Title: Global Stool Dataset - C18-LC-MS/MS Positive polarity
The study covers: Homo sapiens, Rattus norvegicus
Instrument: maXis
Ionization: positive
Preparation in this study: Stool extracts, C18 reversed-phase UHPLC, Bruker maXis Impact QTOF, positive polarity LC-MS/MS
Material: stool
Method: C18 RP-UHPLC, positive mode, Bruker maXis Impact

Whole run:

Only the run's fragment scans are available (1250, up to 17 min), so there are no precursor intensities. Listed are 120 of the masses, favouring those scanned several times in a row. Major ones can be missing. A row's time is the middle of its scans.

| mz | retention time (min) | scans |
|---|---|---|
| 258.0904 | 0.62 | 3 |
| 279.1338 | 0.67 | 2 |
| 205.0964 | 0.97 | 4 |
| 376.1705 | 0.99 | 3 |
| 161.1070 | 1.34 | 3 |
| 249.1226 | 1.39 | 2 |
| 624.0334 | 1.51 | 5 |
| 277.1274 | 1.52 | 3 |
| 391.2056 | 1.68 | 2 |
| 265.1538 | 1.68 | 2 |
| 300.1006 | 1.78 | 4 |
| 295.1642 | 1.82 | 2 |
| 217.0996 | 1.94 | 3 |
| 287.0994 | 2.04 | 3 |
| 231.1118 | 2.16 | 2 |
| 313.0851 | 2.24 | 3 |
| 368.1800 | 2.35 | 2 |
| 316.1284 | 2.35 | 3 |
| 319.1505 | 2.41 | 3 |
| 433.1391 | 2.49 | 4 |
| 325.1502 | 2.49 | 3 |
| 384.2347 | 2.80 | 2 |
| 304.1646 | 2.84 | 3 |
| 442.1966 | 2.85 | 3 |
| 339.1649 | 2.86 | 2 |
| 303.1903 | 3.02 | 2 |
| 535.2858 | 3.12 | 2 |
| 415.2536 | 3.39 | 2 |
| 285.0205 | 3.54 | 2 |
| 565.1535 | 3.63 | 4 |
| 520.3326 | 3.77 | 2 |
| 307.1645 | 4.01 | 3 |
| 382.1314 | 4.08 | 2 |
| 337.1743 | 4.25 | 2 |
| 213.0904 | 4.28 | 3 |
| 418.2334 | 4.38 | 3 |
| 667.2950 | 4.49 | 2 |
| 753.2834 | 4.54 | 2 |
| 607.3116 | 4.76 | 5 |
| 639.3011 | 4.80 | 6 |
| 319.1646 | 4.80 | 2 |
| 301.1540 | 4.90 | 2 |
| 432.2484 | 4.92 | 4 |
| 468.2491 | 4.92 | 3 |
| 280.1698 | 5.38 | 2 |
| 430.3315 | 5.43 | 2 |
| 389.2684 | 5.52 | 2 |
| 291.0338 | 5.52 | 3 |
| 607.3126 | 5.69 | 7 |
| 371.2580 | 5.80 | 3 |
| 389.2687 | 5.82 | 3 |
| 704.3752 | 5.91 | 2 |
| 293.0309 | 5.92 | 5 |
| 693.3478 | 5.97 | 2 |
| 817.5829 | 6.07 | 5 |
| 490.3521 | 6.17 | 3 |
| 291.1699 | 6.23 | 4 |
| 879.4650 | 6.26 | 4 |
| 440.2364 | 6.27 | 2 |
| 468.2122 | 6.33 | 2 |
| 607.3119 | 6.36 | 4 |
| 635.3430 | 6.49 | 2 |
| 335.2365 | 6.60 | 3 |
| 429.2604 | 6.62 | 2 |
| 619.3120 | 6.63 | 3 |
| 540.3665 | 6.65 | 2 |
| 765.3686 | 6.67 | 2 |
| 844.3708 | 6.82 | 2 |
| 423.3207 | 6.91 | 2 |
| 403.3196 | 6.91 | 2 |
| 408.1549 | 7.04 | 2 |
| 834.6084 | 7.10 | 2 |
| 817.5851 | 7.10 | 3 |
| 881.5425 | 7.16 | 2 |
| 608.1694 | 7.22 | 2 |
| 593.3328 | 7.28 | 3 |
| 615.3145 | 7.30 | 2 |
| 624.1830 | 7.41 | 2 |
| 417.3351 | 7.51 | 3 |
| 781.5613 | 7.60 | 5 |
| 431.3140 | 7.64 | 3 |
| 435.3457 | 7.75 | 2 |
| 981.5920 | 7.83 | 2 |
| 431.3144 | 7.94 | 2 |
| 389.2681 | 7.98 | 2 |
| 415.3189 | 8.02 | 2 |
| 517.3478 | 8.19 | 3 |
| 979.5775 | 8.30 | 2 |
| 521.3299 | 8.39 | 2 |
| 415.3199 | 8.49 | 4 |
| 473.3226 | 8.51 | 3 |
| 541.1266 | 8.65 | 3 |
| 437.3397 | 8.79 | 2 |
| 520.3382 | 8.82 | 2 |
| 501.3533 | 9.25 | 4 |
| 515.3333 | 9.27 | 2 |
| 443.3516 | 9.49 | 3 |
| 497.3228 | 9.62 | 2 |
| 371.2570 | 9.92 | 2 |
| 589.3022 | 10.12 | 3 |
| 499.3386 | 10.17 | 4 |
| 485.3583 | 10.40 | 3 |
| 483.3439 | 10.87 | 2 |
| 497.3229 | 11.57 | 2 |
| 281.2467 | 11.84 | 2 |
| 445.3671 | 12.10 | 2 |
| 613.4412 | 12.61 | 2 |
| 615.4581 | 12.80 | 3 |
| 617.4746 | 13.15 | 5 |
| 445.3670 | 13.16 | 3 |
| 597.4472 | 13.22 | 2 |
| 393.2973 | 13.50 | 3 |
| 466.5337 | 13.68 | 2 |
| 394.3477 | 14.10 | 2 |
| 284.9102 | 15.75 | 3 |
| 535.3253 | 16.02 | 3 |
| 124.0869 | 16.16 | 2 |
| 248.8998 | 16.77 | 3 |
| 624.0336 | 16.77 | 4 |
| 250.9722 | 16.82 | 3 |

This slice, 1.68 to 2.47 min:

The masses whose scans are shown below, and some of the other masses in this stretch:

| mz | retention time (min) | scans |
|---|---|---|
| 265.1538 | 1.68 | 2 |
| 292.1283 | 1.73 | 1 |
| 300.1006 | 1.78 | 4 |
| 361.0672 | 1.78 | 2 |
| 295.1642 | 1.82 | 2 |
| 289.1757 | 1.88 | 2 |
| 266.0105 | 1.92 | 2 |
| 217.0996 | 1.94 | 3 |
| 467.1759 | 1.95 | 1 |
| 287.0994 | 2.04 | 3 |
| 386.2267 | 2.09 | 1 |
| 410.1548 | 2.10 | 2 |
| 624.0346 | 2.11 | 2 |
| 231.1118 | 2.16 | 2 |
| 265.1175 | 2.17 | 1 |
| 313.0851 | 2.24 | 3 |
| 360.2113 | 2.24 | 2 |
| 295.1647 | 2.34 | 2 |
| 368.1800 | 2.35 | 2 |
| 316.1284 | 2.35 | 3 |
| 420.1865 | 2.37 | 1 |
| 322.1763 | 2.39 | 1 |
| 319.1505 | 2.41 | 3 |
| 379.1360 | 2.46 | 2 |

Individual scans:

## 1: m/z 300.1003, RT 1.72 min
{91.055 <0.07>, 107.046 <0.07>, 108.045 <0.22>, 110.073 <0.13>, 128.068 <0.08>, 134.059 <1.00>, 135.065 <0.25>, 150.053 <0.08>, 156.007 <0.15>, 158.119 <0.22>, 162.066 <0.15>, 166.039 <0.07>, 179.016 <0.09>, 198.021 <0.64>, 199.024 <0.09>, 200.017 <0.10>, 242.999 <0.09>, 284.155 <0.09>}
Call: Ion formula probably C12H18N3O4S+.
Peak assignments:
  91.055: C7H7+
  107.046: C2H7N2O3+ (loss of C10H11NOS)
  108.045: C6H6NO+ (loss of C6H12N2O3S)
  134.059: C8H8NO+ (loss of C4H10N2O3S)
  162.066: C8H8N3O+ (loss of C4H10O3S)
  179.016: C9H7O2S+ (loss of C3H11N3O2)
  198.021: C8H8NO3S+ (loss of C4H10N2O)
  200.017: C11H6NOS+

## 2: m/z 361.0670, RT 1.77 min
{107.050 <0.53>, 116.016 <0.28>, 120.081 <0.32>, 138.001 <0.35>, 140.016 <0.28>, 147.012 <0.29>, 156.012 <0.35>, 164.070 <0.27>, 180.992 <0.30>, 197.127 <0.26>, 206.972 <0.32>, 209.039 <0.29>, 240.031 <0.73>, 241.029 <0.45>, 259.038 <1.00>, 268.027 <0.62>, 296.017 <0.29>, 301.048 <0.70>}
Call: Small ions: 120.081 C8H10N+, 107.050 C7H7O+. Commonly read as 120.081 (phenylalanine immonium), though other structures fit. No formula scored well. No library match.

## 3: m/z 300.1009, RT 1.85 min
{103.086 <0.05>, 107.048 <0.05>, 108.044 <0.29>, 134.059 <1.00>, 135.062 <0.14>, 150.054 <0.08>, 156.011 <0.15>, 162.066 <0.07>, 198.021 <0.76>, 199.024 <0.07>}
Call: C12H18N3O4S+; most likely C12H17N3O4S as [M+H]+. No structure assigned. Class: Benzene and substituted derivatives.
Peak assignments:
  103.086: C4H11N2O+ (loss of C8H7NO3S)
  107.048: C7H7O+ (loss of C5H11N3O3S)
  108.044: C6H6NO+ (loss of C6H12N2O3S)
  134.059: C8H8NO+ (loss of C4H10N2O3S)
  150.054: C8H8NO2+ (loss of C4H10N2O2S)
  156.011: C6H6NO2S+ (loss of C6H12N2O2)
  162.066: C8H8N3O+ (loss of C4H10O3S)
  198.021: C8H8NO3S+ (loss of C4H10N2O)

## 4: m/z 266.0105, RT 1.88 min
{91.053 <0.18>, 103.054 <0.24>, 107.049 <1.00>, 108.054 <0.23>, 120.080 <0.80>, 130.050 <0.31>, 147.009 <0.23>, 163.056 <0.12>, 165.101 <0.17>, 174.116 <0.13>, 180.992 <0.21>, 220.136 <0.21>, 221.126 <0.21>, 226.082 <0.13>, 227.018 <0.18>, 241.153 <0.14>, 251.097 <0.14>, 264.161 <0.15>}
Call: Small ions: 103.054 C8H7+. No formula scored well. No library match.

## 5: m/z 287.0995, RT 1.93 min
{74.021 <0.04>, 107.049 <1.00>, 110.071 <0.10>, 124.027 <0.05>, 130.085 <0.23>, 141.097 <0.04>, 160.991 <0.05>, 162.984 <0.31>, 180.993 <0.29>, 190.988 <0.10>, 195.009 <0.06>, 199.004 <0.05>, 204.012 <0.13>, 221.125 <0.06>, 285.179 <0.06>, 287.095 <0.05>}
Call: C13H16N2NaO4+; most likely C13H16N2O4 as [M+Na]+. No structure assigned. This ion alone may not settle the call.
Peak assignments:
  107.049: C7H7O+ (loss of C6H9N2NaO3)
  130.085: C6H12NO2+ (loss of C7H4NNaO2)

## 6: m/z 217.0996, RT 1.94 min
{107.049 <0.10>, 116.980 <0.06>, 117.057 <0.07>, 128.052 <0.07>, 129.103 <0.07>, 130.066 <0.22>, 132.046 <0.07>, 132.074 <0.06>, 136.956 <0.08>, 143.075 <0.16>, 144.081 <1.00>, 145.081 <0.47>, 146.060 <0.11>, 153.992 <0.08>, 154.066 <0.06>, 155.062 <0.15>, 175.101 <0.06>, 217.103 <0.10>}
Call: Small ions: 129.103 C6H13N2O+. No formula scored well. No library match.

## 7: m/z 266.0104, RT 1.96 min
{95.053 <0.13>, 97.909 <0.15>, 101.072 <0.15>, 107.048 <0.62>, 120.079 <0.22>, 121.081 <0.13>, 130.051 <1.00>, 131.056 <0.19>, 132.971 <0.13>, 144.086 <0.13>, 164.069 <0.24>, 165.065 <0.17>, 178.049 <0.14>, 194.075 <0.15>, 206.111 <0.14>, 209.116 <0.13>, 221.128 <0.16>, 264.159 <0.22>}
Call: No formula scored well. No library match.

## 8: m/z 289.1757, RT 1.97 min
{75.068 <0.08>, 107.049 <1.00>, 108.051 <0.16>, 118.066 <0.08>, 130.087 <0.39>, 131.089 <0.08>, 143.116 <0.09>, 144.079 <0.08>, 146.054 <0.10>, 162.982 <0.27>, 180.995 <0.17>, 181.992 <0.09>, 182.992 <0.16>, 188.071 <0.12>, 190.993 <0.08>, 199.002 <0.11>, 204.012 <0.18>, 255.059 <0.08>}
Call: Small ions: 130.087 C6H12NO2+, 118.066 C8H8N+. No formula scored well. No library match.

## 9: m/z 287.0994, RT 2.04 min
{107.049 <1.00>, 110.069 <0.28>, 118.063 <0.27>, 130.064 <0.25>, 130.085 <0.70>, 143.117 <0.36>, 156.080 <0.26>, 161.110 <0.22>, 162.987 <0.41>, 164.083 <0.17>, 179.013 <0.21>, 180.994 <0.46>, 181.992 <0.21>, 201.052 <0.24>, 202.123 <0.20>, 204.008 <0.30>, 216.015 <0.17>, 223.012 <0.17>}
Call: Ion formula probably C13H16N2NaO4+.
Peak assignments:
  107.049: C7H7O+ (loss of C6H9N2NaO3)
  118.063: C6H9NNa+ (loss of C7H7NO4)
  130.064: C9H8N+ (loss of C4H8NNaO4)
  130.085: C6H12NO2+ (loss of C7H4NNaO2)
  156.080: C11H10N+ (loss of C2H6NNaO4)
  164.083: C10H12O2+•
  201.052: C10H10NaO3+ (loss of C3H6N2O)
  216.015: C8H5N2NaO4+•

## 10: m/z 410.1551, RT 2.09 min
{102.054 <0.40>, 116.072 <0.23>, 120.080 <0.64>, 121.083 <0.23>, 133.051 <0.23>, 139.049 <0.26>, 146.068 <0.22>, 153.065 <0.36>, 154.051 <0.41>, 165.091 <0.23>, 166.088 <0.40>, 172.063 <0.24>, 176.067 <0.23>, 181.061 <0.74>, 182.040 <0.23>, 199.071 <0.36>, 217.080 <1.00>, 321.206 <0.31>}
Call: Ion formula probably C18H24N3O8+.
Peak assignments:
  102.054: C4H8NO2+
  120.080: C8H10N+
  133.051: C8H7NO+•
  139.049: C6H7N2O2+
  153.065: C7H9N2O2+
  165.091: C10H13O2+
  172.063: C10H8N2O+•
  176.067: C5H10N3O4+
  181.061: C8H9N2O3+
  182.040: C3H8N3O6+
  199.071: C8H11N2O4+
  217.080: C8H13N2O5+ (loss of C10H11NO3)
Possible structures for C18H23N3O8 [M+H]+ (probability):
  Glu-Asp-Phe, NC(CCC(=O)O)C(=O)NC(CC(=O)O)C(=O)NC(Cc1ccccc1)C(=O)O, p=0.17
  Asp-Glu-Phe, NC(CC(=O)O)C(=O)NC(CCC(=O)O)C(=O)NC(Cc1ccccc1)C(=O)O, p=0.10
  none of these, p=0.73

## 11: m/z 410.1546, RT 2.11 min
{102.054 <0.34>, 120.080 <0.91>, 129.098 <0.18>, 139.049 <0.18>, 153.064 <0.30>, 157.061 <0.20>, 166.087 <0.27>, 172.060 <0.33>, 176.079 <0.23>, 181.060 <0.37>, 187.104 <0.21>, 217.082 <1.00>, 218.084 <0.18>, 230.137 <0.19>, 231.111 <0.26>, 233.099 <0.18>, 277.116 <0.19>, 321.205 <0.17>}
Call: Ion formula probably C18H24N3O8+.
Peak assignments:
  102.054: C4H8NO2+
  120.080: C8H10N+
  139.049: C6H7N2O2+
  153.064: C7H9N2O2+
  157.061: C6H9N2O3+
  166.087: C9H12NO2+
  172.060: C7H10NO4+
  181.060: C8H9N2O3+
  217.082: C8H13N2O5+ (loss of C10H11NO3)
  230.137: C11H20NO4+ (loss of C7H4N2O4)
  231.111: C13H15N2O2+ (loss of C5H9NO6)
  277.116: C14H17N2O4+ (loss of C4H7NO4)
Possible structures for C18H23N3O8 [M+H]+ (probability):
  Asp-Glu-Phe, NC(CC(=O)O)C(=O)NC(CCC(=O)O)C(=O)NC(Cc1ccccc1)C(=O)O, p=0.19
  Glu-Asp-Phe, NC(CCC(=O)O)C(=O)NC(CC(=O)O)C(=O)NC(Cc1ccccc1)C(=O)O, p=0.12
  none of these, p=0.69

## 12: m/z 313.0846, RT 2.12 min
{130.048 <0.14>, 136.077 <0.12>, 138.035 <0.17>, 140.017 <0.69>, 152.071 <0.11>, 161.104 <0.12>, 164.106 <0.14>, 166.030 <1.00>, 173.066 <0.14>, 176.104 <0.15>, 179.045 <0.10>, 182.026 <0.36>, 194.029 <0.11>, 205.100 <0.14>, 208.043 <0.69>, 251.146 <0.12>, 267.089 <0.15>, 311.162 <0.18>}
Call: Ion formula probably C13H17N2O5S+.

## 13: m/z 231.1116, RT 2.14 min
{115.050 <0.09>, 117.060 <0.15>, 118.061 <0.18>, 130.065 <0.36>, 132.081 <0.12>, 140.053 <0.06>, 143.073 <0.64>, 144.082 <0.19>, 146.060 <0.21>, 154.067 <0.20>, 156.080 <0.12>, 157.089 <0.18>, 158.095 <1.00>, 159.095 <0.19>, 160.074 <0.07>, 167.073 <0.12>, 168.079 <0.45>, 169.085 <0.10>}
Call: [M+H]+ of C13H14N2O2, probably Tetrahydroharman-3-carboxylic acid, CC1NC(C(=O)O)Cc2c1[nH]c1ccccc21. Class: Harmala alkaloids.
Peak assignments:
  115.050: C4H7N2O2+ (loss of C9H8)
  130.065: C9H8N+ indolylmethyl (quinolinium)
  132.081: C9H10N+ (loss of C4H5NO2)
  143.073: C10H9N+•
  146.060: C9H8NO+ (loss of C4H7NO)
  156.080: C11H10N+ (loss of C2H5NO2)
  157.089: C11H11N+•
  167.073: C12H9N+•
  168.079: C12H10N+ (loss of CH5NO2)
Possible structures for C13H14N2O2 [M+H]+ (probability):
  Tetrahydroharman-3-carboxylic acid, CC1NC(C(=O)O)Cc2c1[nH]c1ccccc21, p=0.71
  CC1c2c([nH]c3ccccc23)CNC1C(=O)O, p=0.04
  none of these, p=0.25

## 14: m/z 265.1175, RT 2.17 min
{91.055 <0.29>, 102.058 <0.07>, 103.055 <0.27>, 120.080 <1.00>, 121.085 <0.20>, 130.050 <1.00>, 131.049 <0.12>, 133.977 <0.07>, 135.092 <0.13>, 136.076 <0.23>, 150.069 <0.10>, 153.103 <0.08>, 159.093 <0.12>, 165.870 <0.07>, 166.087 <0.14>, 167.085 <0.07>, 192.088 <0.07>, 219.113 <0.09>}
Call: C13H17N2O4+; most likely C13H16N2O4 as [M+H]+. No structure assigned. Class: Carboxylic acids and derivatives.
Peak assignments:
  91.055: C7H7+ (loss of C6H10N2O4)
  120.080: C8H10N+ (loss of C5H7NO4)
  130.050: C5H8NO3+ (loss of C8H9NO)
  131.049: C9H7O+ (loss of C4H10N2O3)
  136.076: C8H10NO+ (loss of C5H7NO3)
  166.087: C9H12NO2+ (loss of C4H5NO2)
  219.113: C12H15N2O2+ (loss of CH2O2)
Possible structures for C13H16N2O4 [M+H]+ (probability):
  2-[(2-acetamidoacetyl)amino]-3-phenylpropanoic acid, CC(=O)NCC(=O)NC(Cc1ccccc1)C(=O)O, p=0.24
  Phenylacetylglutamine, NC(=O)CCC(NC(=O)Cc1ccccc1)C(=O)O, p=0.13
  none of these, p=0.63

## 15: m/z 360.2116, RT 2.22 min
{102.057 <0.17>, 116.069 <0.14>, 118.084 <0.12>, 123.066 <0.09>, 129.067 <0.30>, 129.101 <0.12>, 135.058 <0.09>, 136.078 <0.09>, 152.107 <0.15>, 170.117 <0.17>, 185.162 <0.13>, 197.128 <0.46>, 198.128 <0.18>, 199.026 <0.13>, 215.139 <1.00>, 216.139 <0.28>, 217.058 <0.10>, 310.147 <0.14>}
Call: C16H30N3O6+; most likely C16H29N3O6 as [M+H]+. No structure assigned. This scan alone may not settle the call.
Peak assignments:
  123.066: C4H11O4+
  129.067: C5H9N2O2+
  129.101: C6H13N2O+
  152.107: C9H14NO+
  170.117: C9H16NO2+ (loss of C7H14N2O4)
  197.128: C10H17N2O2+ (loss of C6H13NO4)
  215.139: C10H19N2O3+ (loss of C6H11NO3)
  217.058: C8H11NO6+•

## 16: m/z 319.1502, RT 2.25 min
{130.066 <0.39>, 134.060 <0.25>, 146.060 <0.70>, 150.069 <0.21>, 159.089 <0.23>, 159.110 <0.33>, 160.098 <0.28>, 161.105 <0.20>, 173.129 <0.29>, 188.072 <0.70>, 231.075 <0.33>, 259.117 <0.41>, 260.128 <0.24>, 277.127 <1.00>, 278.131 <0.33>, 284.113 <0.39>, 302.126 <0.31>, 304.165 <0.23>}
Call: Ion formula probably C14H19N6O3+. This scan alone may not settle the call.
Peak assignments:
  134.060: C8H8NO+ (loss of C6H11N5O2)
  146.060: C9H8NO+ (loss of C5H11N5O2)
  160.098: C10H12N2+•
  231.075: C12H11N2O3+ (loss of C2H8N4)
  259.117: C13H15N4O2+ (loss of CH4N2O)
  277.127: C13H17N4O3+ (loss of CH2N2)
  284.113: C14H14N5O2+ (loss of H2O + NH3)

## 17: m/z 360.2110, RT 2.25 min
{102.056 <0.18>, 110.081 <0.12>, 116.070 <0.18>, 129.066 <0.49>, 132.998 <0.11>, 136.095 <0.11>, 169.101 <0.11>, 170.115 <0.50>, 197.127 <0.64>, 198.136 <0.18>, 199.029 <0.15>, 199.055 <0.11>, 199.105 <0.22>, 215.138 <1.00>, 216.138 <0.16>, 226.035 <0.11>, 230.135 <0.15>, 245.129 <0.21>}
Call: C16H30N3O6+; most likely C16H29N3O6 as [M+H]+. No structure assigned. This scan alone may not settle the call.
Peak assignments:
  116.070: C5H10NO2+
  129.066: C5H9N2O2+
  169.101: C13H13+
  197.127: C10H17N2O2+ (loss of C6H13NO4)
  215.138: C10H19N2O3+ (loss of C6H11NO3)
  216.138: C14H18NO+
  245.129: C14H17N2O2+

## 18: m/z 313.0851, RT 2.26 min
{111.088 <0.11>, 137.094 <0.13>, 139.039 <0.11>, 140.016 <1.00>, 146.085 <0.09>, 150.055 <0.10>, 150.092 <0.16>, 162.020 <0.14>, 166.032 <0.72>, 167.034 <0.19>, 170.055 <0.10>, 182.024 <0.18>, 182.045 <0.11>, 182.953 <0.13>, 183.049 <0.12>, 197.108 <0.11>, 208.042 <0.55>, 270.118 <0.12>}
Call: Tentatively Acetaminophen mercapturate, CC(=O)Nc1ccc(O)c(SCC(NC(C)=O)C(=O)O)c1 (C13H16N2O5S, [M+H]+).
Peak assignments:
  139.039: C7H7O3+ (loss of C6H10N2O2S)
  140.016: C6H6NOS+ (loss of C7H11NO4)
  150.055: C8H8NO2+ (loss of C5H9NO3S)
  166.032: C8H8NOS+ (loss of C5H9NO4)
  182.045: C8H8NO4+ (loss of C5H9NOS)
  208.042: C10H10NO2S+ (loss of C3H7NO3)
Possible structures for C13H16N2O5S [M+H]+ (probability):
  Acetaminophen mercapturate, CC(=O)Nc1ccc(O)c(SCC(NC(C)=O)C(=O)O)c1, p=0.68
  none of these, p=0.32

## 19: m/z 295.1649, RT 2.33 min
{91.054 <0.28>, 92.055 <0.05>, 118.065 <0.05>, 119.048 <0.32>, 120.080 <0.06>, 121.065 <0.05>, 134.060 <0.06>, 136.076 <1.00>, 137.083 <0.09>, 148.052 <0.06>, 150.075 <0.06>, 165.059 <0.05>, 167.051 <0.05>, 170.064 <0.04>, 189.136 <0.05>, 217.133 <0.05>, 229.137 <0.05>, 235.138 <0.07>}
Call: C15H23N2O4+; most likely C15H22N2O4 as [M+H]+. No structure assigned. Class: Carboxylic acids and derivatives.
Peak assignments:
  91.054: C7H7+
  118.065: C8H8N+ (loss of C7H15NO4)
  119.048: C8H7O+ (loss of C7H16N2O3)
  120.080: C8H10N+ (loss of C7H13NO4)
  121.065: C8H9O+ (loss of C7H14N2O3)
  134.060: C8H8NO+ (loss of C7H15NO3)
  136.076: C8H10NO+ (loss of C7H13NO3)
  150.075: C5H12NO4+ (loss of C10H11N)
  217.133: C13H17N2O+ (loss of C2H6O3)
Possible structures for C15H22N2O4 [M+H]+ (probability):
  2-(6-aminohexanoylamino)-3-(4-hydroxyphenyl)propanoic acid, NCCCCCC(=O)NC(Cc1ccc(O)cc1)C(=O)O, p=0.07
  H-Leu-Tyr-OH, CC(C)CC(N)C(=O)NC(Cc1ccc(O)cc1)C(=O)O, p=0.06
  H-Tyr-Leu-OH, CC(C)CC(NC(=O)C(N)Cc1ccc(O)cc1)C(=O)O, p=0.05
  H-Tyr-Ile-OH, CCC(C)C(NC(=O)C(N)Cc1ccc(O)cc1)C(=O)O, p=0.03
  none of these, p=0.79

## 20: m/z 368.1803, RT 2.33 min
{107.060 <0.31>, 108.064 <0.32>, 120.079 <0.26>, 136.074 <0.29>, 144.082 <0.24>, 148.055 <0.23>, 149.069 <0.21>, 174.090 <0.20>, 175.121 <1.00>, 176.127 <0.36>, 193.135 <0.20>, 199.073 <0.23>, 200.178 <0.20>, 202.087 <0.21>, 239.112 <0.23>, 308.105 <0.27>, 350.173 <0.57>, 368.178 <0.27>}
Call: Small ions: 108.064 C3H10NO3+. No formula scored well. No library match.

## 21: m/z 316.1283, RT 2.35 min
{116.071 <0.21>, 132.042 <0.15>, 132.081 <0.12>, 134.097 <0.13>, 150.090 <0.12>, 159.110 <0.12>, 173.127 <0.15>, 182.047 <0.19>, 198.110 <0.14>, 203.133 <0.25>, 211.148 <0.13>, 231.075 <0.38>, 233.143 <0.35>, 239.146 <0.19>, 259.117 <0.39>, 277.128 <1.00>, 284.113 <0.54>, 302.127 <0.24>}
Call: Ion formula probably C16H18N3O4+. Much of the strong signal is not assigned to this ion.

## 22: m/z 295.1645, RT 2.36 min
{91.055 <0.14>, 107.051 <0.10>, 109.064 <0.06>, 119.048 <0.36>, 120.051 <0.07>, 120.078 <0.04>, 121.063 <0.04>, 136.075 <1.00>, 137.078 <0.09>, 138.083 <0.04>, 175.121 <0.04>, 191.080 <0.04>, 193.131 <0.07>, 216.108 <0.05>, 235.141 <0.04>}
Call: [M+H]+ of C15H22N2O4; probably H-Tyr-Leu-OH, CC(C)CC(NC(=O)C(N)Cc1ccc(O)cc1)C(=O)O or a near isomer. Class: Carboxylic acids and derivatives.
Peak assignments:
  109.064: C7H9O+ (loss of C8H14N2O3)
  119.048: C8H7O+ (loss of C7H16N2O3)
  121.063: C8H9O+ (loss of C7H14N2O3)
  136.075: C8H10NO+ (loss of C7H13NO3)
  175.121: C11H15N2+ (loss of C4H8O4)
  191.080: C10H11N2O2+ (loss of C5H12O2)
Possible structures for C15H22N2O4 [M+H]+ (probability):
  H-Tyr-Ile-OH, CCC(C)C(NC(=O)C(N)Cc1ccc(O)cc1)C(=O)O, p=0.06
  H-Tyr-Leu-OH, CC(C)CC(NC(=O)C(N)Cc1ccc(O)cc1)C(=O)O, p=0.06
  none of these, p=0.88

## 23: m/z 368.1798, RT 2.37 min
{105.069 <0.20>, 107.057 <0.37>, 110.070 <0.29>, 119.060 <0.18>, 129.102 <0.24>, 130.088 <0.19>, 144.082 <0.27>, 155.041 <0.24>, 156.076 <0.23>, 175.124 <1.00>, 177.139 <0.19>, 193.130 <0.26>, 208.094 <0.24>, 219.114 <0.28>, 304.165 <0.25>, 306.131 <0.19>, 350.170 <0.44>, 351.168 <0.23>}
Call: Ion formula probably C17H26N3O6+. This spectrum alone may not be enough to confirm it.
Peak assignments:
  105.069: C8H9+
  119.060: C7H7N2+
  129.102: C6H13N2O+
  156.076: C6H10N3O2+
  177.139: C11H17N2+ (loss of C6H9NO6)
  219.114: C12H15N2O2+ (loss of C5H11NO4)
  304.165: C16H22N3O3+ (loss of CH2O2 + H2O)
  306.131: C16H20NO5+ (loss of CH6N2O)
  350.170: C17H24N3O5+ (loss of H2O)
Possible structures for C17H25N3O6 [M+H]+ (probability):
  Ser-Tyr-Val, CC(C)C(NC(=O)C(Cc1ccc(O)cc1)NC(=O)C(N)CO)C(=O)O, p=0.25
  Tyr-Ser-Val, CC(C)C(NC(=O)C(CO)NC(=O)C(N)Cc1ccc(O)cc1)C(=O)O, p=0.16
  none of these, p=0.59

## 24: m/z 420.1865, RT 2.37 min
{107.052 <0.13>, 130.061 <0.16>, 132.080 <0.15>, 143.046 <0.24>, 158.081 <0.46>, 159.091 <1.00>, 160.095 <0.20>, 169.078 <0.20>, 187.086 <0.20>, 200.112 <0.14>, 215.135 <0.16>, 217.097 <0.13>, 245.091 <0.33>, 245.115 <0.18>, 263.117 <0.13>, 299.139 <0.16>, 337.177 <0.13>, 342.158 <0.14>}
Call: Small ions: 158.081 C7H12NO3+, 132.080 C9H10N+. No formula scored well. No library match.

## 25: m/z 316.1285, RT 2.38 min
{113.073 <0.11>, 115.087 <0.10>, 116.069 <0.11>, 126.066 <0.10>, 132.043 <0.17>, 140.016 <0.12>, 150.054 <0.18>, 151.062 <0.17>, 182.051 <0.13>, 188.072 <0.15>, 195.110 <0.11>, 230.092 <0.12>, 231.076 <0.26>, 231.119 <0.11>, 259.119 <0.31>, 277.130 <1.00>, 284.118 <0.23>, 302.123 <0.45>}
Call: Ion formula probably C16H18N3O4+.

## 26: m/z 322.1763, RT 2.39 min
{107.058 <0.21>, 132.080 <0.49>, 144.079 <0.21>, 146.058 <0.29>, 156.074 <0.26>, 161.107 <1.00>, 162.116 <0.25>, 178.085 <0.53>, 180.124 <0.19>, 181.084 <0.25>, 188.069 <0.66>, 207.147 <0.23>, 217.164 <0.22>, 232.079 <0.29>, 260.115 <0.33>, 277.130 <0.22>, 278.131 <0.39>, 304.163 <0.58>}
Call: Ion formula probably C16H24N3O4+.
Peak assignments:
  132.080: C9H10N+ (loss of C7H14N2O4)
  161.107: C10H13N2+ (loss of C6H11NO4)
  178.085: C10H12NO2+ (loss of C6H12N2O2)
  180.124: C10H16N2O+•
  181.084: C8H11N3O2+•
  188.069: C11H10NO2+ (loss of C5H14N2O2)
  260.115: C14H16N2O3+•
  277.130: C15H19NO4+•
  304.163: C16H22N3O3+ (loss of H2O)

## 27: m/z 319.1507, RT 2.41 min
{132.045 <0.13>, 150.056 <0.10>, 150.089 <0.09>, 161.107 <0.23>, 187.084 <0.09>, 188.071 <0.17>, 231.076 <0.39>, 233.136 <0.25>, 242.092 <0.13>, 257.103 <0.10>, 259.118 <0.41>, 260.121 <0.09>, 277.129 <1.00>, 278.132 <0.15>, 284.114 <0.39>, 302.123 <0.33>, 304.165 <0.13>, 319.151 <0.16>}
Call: Ion formula probably C14H19N6O3+. This scan alone may not settle the call.
Peak assignments:
  161.107: C10H13N2+ (loss of C4H6N4O3)
  188.071: C11H10NO2+ (loss of C3H9N5O)
  231.076: C12H11N2O3+ (loss of C2H8N4)
  242.092: C13H12N3O2+ (loss of CH7N3O)
  257.103: C13H13N4O2+ (loss of CH6N2O)
  259.118: C13H15N4O2+ (loss of CH4N2O)
  277.129: C13H17N4O3+ (loss of CH2N2)
  284.114: C14H14N5O2+ (loss of H2O + NH3)
  302.123: C14H16N5O3+ (loss of NH3)
  319.151: C14H19N6O3+ (precursor)

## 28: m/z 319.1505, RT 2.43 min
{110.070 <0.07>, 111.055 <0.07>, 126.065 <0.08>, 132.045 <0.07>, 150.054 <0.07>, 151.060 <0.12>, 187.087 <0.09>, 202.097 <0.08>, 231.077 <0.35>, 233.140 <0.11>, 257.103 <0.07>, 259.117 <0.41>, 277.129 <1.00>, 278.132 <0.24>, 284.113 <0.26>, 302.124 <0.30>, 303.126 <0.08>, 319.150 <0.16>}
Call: Ion formula probably C14H19N6O3+. This scan alone may not settle the call.
Peak assignments:
  110.070: C5H8N3+
  111.055: C5H7N2O+
  126.065: C5H8N3O+ (loss of C9H11N3O2)
  150.054: C8H8NO2+ (loss of C6H11N5O)
  151.060: C6H7N4O+ (loss of C8H12N2O2)
  187.087: C11H11N2O+ (loss of C3H8N4O2)
  202.097: C11H12N3O+ (loss of C3H7N3O2)
  231.077: C12H11N2O3+ (loss of C2H8N4)
  233.140: C12H17N4O+ (loss of C2H2N2O2)
  257.103: C13H13N4O2+ (loss of CH6N2O)
  259.117: C13H15N4O2+ (loss of CH4N2O)
  277.129: C13H17N4O3+ (loss of CH2N2)
  284.113: C14H14N5O2+ (loss of H2O + NH3)
  302.124: C14H16N5O3+ (loss of NH3)
  319.150: C14H19N6O3+ (precursor)

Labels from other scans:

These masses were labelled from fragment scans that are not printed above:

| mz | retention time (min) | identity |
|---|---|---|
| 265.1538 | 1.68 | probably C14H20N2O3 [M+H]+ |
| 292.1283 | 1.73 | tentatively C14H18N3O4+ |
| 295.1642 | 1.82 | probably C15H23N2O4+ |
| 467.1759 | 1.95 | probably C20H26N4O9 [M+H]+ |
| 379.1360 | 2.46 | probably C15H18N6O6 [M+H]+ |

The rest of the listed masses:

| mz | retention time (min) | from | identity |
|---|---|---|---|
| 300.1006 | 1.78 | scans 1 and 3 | probably C12H17N3O4S [M+H]+ |
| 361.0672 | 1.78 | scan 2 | no label |
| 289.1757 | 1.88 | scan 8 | no label |
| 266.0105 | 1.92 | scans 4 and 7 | no label |
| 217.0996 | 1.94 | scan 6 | no label |
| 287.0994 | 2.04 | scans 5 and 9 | probably C13H16N2O4 [M+Na]+ |
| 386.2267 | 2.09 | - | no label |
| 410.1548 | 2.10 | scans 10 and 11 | tentatively C18H24N3O8+ |
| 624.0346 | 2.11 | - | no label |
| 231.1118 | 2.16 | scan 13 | likely Tetrahydroharman-3-carboxylic acid, C13H14N2O2 [M+H]+ |
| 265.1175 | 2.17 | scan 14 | probably C13H16N2O4 [M+H]+ |
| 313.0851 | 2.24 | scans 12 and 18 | tentatively Acetaminophen mercapturate, C13H16N2O5S [M+H]+ |
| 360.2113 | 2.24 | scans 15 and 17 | probably C16H29N3O6 [M+H]+ |
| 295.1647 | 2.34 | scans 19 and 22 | likely H-Tyr-Leu-OH or an isomer, C15H22N2O4 [M+H]+ |
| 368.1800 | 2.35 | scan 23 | tentatively C17H26N3O6+ |
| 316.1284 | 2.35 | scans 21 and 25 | tentatively C16H18N3O4+ (the spectrum may be mixed) |
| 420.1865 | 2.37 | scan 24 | no label |
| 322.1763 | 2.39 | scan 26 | tentatively C16H24N3O4+ |
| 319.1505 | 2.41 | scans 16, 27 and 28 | tentatively C14H19N6O3+ |